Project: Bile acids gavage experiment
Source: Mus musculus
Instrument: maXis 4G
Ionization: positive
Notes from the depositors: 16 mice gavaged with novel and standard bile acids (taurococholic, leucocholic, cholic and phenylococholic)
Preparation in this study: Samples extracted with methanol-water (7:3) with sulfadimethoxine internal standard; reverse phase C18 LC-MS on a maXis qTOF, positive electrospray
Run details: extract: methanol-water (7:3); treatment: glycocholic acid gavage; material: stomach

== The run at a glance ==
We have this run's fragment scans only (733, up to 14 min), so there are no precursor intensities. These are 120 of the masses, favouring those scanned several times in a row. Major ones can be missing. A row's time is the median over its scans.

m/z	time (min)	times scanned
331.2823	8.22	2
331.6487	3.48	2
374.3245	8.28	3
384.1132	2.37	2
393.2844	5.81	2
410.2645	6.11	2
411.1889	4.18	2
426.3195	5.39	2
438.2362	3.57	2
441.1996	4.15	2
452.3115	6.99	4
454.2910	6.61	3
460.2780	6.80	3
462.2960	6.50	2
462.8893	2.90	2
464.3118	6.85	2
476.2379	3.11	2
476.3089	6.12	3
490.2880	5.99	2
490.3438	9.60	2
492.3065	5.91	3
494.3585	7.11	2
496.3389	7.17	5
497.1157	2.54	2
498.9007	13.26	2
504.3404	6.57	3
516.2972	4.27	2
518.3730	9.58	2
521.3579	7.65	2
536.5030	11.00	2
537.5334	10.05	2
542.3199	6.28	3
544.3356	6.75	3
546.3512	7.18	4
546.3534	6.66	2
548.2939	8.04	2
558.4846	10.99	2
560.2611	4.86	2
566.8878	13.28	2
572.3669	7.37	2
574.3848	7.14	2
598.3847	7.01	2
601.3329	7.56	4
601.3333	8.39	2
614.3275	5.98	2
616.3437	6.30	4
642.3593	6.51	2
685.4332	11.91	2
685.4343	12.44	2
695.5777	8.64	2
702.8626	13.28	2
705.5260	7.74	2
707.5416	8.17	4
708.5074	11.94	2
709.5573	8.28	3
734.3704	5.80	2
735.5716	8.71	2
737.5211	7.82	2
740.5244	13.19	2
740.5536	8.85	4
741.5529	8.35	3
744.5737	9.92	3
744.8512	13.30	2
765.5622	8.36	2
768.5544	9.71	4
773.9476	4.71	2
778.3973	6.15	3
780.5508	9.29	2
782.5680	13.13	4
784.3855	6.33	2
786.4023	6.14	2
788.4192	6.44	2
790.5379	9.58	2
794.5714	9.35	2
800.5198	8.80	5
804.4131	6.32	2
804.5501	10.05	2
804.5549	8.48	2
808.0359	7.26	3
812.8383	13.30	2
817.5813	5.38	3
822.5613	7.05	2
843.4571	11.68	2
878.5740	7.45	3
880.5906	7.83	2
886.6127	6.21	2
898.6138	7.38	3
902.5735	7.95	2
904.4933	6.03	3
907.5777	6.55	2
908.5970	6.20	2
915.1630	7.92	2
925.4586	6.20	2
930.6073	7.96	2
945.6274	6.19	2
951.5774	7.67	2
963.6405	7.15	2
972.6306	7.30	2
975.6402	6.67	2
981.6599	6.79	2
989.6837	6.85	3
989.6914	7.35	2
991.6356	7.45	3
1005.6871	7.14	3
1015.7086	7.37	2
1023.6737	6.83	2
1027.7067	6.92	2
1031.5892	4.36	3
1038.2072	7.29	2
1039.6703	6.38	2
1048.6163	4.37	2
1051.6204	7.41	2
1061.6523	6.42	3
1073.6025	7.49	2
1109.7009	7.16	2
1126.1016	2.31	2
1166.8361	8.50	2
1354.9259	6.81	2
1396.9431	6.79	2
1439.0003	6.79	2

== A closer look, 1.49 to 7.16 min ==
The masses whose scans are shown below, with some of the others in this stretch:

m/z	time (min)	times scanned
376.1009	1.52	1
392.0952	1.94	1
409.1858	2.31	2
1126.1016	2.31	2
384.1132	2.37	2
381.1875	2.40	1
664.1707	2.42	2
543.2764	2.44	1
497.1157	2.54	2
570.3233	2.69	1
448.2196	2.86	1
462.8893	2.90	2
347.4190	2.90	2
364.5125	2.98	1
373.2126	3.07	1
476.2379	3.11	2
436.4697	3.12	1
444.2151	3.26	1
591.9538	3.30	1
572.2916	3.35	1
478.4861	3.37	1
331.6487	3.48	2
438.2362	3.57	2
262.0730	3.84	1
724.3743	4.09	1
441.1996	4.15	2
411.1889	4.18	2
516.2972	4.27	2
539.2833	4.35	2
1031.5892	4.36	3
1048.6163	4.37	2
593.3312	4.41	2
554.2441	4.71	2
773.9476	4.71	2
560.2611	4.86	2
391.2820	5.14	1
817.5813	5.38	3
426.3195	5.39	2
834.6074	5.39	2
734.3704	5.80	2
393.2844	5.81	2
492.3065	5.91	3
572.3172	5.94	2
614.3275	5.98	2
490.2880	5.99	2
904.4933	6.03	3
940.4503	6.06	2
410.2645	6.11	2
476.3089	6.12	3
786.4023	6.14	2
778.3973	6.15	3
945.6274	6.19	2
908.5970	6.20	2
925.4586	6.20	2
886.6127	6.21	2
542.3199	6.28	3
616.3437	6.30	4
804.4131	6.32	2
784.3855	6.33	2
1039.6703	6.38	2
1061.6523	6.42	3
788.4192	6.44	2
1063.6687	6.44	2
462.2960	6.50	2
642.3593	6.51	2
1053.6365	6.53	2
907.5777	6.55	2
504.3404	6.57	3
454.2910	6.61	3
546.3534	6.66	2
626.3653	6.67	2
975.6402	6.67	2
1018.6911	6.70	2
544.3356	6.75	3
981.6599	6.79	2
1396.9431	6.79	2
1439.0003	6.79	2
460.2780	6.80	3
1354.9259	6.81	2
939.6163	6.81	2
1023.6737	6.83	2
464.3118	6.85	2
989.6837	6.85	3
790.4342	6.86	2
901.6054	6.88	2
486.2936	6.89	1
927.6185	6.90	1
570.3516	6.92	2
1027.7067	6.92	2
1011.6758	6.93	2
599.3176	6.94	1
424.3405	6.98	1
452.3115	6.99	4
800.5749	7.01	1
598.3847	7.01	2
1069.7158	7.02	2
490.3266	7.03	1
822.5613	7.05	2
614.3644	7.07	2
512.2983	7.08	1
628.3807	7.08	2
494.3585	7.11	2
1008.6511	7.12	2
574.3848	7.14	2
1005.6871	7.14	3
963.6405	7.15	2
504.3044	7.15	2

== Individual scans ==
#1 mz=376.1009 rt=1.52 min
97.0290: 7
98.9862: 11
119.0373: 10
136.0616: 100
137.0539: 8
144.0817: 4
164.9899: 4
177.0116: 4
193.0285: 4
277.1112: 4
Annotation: Likely formula C12H18N5O7P ([M+H]+, ion C12H19N5O7P+). Class: Purine nucleotides.
Ranked candidates for C12H18N5O7P [M+H]+: CCOP(=O)(O)OCC1OC(n2cnc3c(N)ncnc32)C(O)C1O, p=0.26; something else, p=0.74
Peaks: 97.0290 C5H5O2+

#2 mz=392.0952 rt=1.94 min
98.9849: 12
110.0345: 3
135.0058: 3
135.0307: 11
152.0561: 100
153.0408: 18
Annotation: Likely formula C12H18N5O8P ([M+H]+, ion C12H19N5O8P+).
Ranked candidates for C12H18N5O8P [M+H]+: CCOP(=O)(O)OCC1OC(n2cnc3c(=O)[nH]c(N)nc32)C(O)C1O (in silico), p=0.05; CCOP(=O)(O)OC1C(CO)OC(n2cnc3c(=O)[nH]c(N)nc32)C1O, p=0.04; CCC1(n2cnc3c(=O)[nH]c(N)nc32)OC(CO)C(OP(=O)(O)O)C1O, p=0.03; something else, p=0.88
Peaks: 135.0307 C5H3N4O+; 153.0408 C5H5N4O2+

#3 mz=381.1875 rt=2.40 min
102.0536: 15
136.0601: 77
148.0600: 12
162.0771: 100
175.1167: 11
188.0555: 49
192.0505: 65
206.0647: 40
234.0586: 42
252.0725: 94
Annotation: No confident match or formula.

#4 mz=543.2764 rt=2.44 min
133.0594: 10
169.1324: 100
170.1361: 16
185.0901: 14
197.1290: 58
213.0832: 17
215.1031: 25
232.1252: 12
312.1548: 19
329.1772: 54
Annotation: Likely formula C23H38N6O9 ([M+H]+, ion C23H39N6O9+). Class: Polypeptides.
Ranked candidates for C23H38N6O9 [M+H]+: CC(C)C(N)C(=O)NC(CC(=O)O)C(=O)N1CCCC1C(=O)NC(C(=O)NC(CC(N)=O)C(=O)O)C(C)C (in silico), p=0.10; something else, p=0.90
Peaks: 185.0901 C6H11N5O2+•; 197.1290 C10H17N2O2+; 213.0832 C4H13N4O6+; 232.1252 C18H16+•; 312.1548 C14H22N3O5+; 329.1772 C9H25N6O7+

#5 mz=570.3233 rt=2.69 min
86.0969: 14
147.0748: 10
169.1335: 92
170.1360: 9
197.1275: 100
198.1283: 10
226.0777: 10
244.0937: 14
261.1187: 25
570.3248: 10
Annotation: Likely formula C25H43N7O8 ([M+H]+, ion C25H44N7O8+). Class: Polypeptides.
Peaks: 86.0969 C5H12N+; 169.1335 C9H17N2O+; 261.1187 C9H17N4O5+; 570.3248 C25H44N7O8+ (precursor)

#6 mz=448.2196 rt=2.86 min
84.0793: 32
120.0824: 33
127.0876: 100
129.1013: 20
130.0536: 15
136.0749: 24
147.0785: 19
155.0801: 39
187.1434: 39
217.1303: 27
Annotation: Small ions: 127.0876 C6H11N2O+.

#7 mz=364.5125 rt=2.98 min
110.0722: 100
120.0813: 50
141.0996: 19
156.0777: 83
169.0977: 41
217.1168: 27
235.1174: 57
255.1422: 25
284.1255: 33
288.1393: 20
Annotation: Small ions: 120.0813 C8H10N+.

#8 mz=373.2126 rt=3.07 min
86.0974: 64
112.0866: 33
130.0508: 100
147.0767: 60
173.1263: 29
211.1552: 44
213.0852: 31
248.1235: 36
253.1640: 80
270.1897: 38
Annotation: Small ions: 147.0767 C5H11N2O3+, 130.0508 C5H8NO3+, 112.0866 C5H10N3+, 86.0974 C5H12N+.

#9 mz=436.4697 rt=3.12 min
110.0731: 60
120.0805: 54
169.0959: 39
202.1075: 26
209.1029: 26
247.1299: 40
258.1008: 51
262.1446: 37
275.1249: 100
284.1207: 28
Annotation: Small ions: 120.0805 C8H10N+.

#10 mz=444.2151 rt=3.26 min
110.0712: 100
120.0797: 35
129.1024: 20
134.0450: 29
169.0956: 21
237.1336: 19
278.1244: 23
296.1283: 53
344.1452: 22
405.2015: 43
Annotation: Small ions: 110.0712 C5H8N3+.

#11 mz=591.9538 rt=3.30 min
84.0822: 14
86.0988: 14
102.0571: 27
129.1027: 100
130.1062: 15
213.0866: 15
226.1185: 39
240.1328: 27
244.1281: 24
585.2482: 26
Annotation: Small ions: 129.1027 C6H13N2O+.

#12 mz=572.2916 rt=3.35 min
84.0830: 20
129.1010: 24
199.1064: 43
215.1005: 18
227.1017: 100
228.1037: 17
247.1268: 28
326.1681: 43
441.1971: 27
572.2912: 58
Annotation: Tentative composition C25H42N5O10+. A better scan would help confirm this.
Peaks: 199.1064 C7H13N5O2+•; 215.1005 C7H13N5O3+•; 326.1681 C10H24N5O7+; 441.1971 C19H29N4O8+ (loss of C6H13NO2); 572.2912 C25H42N5O10+ (precursor)

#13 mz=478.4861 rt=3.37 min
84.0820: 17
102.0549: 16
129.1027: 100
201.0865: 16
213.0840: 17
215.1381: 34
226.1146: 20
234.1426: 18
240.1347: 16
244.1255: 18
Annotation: Small ions: 129.1027 C6H13N2O+, 102.0549 C4H8NO2+.

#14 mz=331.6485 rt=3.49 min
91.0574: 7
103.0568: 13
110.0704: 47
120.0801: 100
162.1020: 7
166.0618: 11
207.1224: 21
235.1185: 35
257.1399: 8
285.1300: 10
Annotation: Small ions: 120.0801 C8H10N+.

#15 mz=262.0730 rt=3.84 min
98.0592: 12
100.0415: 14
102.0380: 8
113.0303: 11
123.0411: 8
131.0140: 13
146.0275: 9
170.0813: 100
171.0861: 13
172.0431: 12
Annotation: Candidate ion formulas, none certain: C10H16NO5S+, score 0.30.

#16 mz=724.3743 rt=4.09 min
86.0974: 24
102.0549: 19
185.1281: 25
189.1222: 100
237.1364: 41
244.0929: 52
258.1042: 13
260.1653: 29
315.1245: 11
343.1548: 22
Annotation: Formula only (level 4): C41H47F2N7O3, [M+H]+.
Peaks: 86.0974 C5H12N+; 102.0549 C4H8NO2+; 185.1281 C9H17N2O2+; 237.1364 C8H18FN4O3+; 244.0929 C15H12F2N+

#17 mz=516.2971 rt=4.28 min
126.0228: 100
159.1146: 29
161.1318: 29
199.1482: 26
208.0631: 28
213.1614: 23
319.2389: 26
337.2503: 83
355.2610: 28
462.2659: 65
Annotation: [M+H]+ of taurohyocholic acid (C26H45NO7S); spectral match. CC(CCC(=O)NCCS(=O)(=O)O)C1CCC2C3C(O)C(O)C4CC(O)CCC4(C)C3CCC12C. Belongs to Steroids and steroid derivatives.
Peaks: 126.0228 C2H8NO3S+; 161.1318 C12H17+; 199.1482 C15H19+; 208.0631 C7H14NO4S+ from *C(C)CCC(=O)NCCS(=O)(=O)O; 462.2659 C26H40NO4S+ (loss of 3 H2O)

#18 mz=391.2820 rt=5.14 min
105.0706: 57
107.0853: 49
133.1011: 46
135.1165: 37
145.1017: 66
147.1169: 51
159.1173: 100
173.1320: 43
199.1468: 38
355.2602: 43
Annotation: Composition C24H39O4+; not identified further.
Peaks: 105.0706 C8H9+; 107.0853 C8H11+; 133.1011 C10H13+; 135.1165 C10H15+; 145.1017 C11H13+; 147.1169 C11H15+; 159.1173 C12H15+; 173.1320 C13H17+

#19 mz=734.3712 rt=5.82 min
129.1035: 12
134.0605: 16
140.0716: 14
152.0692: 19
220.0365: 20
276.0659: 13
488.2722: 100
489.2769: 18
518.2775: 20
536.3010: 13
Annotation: Small ions: 140.0716 C7H10NO2+.

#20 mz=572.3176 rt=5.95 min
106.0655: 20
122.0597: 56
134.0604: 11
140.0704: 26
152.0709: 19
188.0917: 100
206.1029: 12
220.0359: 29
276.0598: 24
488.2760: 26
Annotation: Small ions: 106.0655 C7H8N+.

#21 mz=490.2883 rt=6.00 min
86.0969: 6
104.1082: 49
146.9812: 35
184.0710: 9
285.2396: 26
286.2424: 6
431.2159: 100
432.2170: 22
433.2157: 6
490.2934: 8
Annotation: [M+Na]+ of LPC 14:0, C22H46NO7P.
Peaks: 86.0969 C5H12N+; 146.9812 C2H5NaO4P+; 431.2159 C19H37NaO7P+ (loss of C3H9N); 490.2934 C22H46NNaO7P+ (precursor)

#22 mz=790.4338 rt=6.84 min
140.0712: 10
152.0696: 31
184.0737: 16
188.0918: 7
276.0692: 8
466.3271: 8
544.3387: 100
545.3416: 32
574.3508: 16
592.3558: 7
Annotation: Small ions: 140.0712 C7H10NO2+.

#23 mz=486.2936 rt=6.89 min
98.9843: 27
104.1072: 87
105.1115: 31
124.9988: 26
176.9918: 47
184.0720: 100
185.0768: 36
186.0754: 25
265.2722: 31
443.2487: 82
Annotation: Composition C23H46NNaO6P+; not identified further.

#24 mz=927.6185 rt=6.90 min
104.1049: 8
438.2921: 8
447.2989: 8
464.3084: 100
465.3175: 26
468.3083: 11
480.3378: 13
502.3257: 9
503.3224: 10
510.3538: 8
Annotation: Tentatively the lipid LPE O-18:2 (C23H46NO6P, [2M+H]+). This ion alone may not settle the call.
Peaks: 468.3083 C22H47NO7P+; 510.3538 C25H53NO7P+

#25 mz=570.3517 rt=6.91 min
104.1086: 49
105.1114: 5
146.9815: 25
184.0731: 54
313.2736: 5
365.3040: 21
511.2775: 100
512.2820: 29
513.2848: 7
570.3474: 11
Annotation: Tentatively the lipid LPC 20:2 (C28H54NO7P, [M+Na]+).
Peaks: 146.9815 C2H5NaO4P+; 313.2736 C19H37O3+; 511.2775 C25H45NaO7P+ (loss of C3H9N); 570.3474 C28H54NNaO7P+ (precursor)

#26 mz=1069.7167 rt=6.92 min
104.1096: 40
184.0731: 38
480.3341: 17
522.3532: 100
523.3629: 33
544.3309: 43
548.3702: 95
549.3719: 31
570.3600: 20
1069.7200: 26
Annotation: Tentative composition C52H108N2NaO14P2+. This ion alone may not settle the call. Some main peaks are unassigned, so the spectrum may be mixed.

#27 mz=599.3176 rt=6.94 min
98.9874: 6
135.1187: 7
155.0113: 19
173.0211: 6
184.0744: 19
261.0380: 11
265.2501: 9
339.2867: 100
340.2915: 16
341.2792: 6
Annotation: Tentative composition C27H52O12P+. A better scan would help confirm this.

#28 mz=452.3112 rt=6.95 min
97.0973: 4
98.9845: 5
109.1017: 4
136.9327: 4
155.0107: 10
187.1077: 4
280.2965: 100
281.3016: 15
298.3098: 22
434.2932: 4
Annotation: Tentative composition C22H47NO6P+. A better scan would help confirm this.

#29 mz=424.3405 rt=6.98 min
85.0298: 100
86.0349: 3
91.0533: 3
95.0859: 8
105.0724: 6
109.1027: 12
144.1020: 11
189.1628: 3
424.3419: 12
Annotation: Composition C25H46NO4+; not identified further. A better scan would help confirm this.

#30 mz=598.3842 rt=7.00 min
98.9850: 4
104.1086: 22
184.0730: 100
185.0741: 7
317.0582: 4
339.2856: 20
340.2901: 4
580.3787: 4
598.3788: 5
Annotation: Likely formula C32H56NO7P ([M+H]+, ion C32H57NO7P+). Class: Glycerophospholipids.
Peaks: 98.9850 H4O4P+

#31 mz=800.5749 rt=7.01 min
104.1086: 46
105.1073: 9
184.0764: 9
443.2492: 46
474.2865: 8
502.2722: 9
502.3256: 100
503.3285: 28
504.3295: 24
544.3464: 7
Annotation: Tentative composition C44H83NO9P+. A better scan would help confirm this.

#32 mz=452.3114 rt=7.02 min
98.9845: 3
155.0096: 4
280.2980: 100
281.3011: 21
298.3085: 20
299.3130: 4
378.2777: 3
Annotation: Composition C22H47NO6P+; not identified further. A better scan would help confirm this.

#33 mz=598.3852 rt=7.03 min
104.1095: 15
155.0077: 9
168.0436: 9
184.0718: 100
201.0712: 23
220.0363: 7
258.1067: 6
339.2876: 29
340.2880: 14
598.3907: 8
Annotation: Tentative composition C32H57NO7P+. A better scan would help confirm this.

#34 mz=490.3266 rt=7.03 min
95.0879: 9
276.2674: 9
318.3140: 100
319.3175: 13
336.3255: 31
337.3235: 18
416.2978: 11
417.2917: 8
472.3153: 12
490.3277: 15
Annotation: Likely formula C25H48NO6P ([M+H]+, ion C25H49NO6P+). Class: Glycerophospholipids.
Ranked candidates for C25H48NO6P [M+H]+: CCC=CCC=CCC=CCCCCCCCCCCNCCOP(=O)(O)OCC(O)CO (in silico), p=0.06; CCCCCCCCC=CCCCCCCCCC#COCC(O)COP(=O)(O)OCCN, p=0.04; something else, p=0.90
Peaks: 276.2674 C19H34N+; 318.3140 C22H40N+ (loss of C3H9O6P); 336.3255 C22H42NO+ (loss of C3H7O5P); 490.3277 C25H49NO6P+ (precursor)

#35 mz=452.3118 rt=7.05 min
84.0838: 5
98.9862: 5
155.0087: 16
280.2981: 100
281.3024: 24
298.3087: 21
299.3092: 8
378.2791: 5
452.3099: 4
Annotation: Composition C22H47NO6P+; not identified further. A better scan would help confirm this.

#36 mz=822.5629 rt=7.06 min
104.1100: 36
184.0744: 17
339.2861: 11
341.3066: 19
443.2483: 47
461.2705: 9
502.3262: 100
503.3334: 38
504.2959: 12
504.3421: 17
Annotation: Tentatively the lipid PC 38:6;O (C46H80NO9P, [M+H]+).
Peaks: 341.3066 C21H41O3+; 503.3334 C23H52O9P+; 504.3421 C30H48O6+•

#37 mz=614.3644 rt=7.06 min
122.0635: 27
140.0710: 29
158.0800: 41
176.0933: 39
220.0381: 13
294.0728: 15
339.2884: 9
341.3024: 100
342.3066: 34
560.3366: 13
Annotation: Tentative composition C28H57NO11P+. This ion alone may not settle the call.

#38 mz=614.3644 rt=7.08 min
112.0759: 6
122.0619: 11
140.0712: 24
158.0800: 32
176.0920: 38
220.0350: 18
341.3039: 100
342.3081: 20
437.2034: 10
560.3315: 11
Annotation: Tentative composition C28H57NO11P+. This ion alone may not settle the call.
Peaks: 112.0759 C6H10NO+; 140.0712 C7H10NO2+; 176.0920 C7H14NO4+; 341.3039 C21H41O3+

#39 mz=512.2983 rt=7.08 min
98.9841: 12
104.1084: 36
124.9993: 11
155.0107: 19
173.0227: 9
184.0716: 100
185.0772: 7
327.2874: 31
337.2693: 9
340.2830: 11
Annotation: Tentative composition C23H47NO9P+. A better scan would help confirm this.

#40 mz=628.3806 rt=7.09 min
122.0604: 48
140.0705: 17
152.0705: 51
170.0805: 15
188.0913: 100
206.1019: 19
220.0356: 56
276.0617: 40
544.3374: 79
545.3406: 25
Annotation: Small ions: 122.0604 C7H8NO+.

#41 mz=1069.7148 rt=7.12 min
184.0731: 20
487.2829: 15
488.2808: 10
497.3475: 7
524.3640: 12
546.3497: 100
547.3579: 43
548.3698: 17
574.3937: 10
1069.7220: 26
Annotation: Composition C52H108N2NaO14P2+; not identified further. This ion alone may not settle the call. Some main peaks are unassigned, so the spectrum may be mixed.

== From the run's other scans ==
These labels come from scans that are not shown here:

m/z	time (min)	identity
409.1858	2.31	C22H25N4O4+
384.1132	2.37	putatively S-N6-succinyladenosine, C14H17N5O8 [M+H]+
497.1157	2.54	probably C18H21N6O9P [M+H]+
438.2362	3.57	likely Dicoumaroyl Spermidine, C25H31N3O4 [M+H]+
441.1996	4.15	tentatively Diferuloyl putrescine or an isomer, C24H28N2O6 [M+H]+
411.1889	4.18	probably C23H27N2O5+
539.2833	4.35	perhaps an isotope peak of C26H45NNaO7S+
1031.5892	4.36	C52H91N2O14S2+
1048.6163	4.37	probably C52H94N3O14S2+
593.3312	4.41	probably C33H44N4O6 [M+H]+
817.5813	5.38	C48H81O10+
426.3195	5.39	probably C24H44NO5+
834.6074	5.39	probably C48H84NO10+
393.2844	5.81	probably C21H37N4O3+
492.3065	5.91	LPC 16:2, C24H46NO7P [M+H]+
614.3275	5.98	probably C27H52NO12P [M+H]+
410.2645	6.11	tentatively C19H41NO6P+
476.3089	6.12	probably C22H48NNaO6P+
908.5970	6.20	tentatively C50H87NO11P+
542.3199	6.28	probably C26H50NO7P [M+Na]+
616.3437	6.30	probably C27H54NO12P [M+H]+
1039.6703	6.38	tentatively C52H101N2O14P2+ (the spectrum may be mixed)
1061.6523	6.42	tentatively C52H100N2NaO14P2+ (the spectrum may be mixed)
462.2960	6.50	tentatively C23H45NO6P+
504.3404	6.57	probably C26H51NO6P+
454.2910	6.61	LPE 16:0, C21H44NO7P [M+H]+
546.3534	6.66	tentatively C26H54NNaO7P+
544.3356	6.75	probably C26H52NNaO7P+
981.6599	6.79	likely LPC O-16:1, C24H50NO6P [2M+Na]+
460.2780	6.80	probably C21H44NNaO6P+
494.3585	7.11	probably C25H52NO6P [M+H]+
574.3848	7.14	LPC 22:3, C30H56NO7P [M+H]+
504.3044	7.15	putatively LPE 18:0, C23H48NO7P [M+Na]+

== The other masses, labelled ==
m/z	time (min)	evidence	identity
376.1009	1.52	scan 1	probably C12H18N5O7P [M+H]+
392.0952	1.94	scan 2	probably C12H18N5O8P [M+H]+
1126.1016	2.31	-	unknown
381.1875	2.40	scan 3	unknown
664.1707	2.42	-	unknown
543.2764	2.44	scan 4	probably C23H38N6O9 [M+H]+
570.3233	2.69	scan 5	probably C25H43N7O8 [M+H]+
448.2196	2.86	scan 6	unknown
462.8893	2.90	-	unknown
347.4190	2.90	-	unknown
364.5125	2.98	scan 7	unknown
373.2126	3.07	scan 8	unknown
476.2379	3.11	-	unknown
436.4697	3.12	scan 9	unknown
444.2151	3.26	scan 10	unknown
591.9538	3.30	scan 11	unknown
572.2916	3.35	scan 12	tentatively C25H42N5O10+
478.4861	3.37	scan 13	unknown
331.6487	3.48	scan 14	unknown
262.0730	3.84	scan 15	unknown
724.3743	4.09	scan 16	probably C41H47F2N7O3 [M+H]+
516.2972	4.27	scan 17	putatively taurohyocholic acid, C26H45NO7S [M+H]+
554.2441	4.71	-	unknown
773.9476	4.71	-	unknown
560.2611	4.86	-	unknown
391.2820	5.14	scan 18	C24H39O4+
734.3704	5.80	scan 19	unknown
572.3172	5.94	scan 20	unknown
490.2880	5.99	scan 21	LPC 14:0, C22H46NO7P [M+Na]+
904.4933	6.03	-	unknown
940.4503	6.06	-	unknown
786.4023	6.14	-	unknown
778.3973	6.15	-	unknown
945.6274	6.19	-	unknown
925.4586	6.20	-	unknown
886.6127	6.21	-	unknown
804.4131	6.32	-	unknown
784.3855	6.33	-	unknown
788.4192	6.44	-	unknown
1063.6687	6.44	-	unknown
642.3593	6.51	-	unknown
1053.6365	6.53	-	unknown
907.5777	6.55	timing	probably [2M+H]+ of the molecule that gives 454.2910 (LPE 16:0)
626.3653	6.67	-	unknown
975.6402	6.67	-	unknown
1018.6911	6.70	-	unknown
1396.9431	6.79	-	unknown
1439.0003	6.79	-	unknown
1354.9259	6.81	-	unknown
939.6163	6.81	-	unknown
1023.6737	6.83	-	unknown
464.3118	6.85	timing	probably [M+H]+ of the molecule that gives 927.6185 (tentatively LPE O-18:2)
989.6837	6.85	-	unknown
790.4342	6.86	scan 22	unknown
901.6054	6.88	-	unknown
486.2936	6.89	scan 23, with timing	probably [M+Na]+ of the molecule that gives 927.6185 (tentatively LPE O-18:2)
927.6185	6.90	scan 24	tentatively LPE O-18:2, C23H46NO6P [2M+H]+
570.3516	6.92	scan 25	tentatively LPC 20:2, C28H54NO7P [M+Na]+
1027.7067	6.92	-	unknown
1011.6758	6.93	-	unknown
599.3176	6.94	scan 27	tentatively C27H52O12P+
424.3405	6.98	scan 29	probably C25H46NO4+
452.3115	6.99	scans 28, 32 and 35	tentatively C22H47NO6P+
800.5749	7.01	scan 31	tentatively C44H83NO9P+
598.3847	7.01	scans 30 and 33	probably C32H56NO7P [M+H]+
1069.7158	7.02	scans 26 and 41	tentatively C52H108N2NaO14P2+ (the spectrum may be mixed)
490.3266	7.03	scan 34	probably C25H48NO6P [M+H]+
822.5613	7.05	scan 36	tentatively PC 38:6;O, C46H80NO9P [M+H]+
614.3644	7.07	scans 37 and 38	tentatively C28H57NO11P+
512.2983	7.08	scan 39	tentatively C23H47NO9P+
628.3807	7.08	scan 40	unknown
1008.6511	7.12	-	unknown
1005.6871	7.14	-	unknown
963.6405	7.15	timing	probably [2M+H]+ of the molecule that gives 504.3044 (putatively LPE 18:0)

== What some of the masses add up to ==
- At 6.61 min, 2 masses probably come from one molecule, LPE 16:0 (C21H44NO7P): 454.2910 [M+H]+ and 907.5777 [2M+H]+.
- At 6.90 min, 3 masses probably come from one molecule, tentatively LPE O-18:2 (C23H46NO6P): 927.6185 [2M+H]+, 464.3118 [M+H]+ and 486.2936 [M+Na]+.
- At 7.15 min, 2 masses probably come from one molecule, putatively LPE 18:0 (C23H48NO7P): 504.3044 [M+Na]+ and 963.6405 [2M+H]+.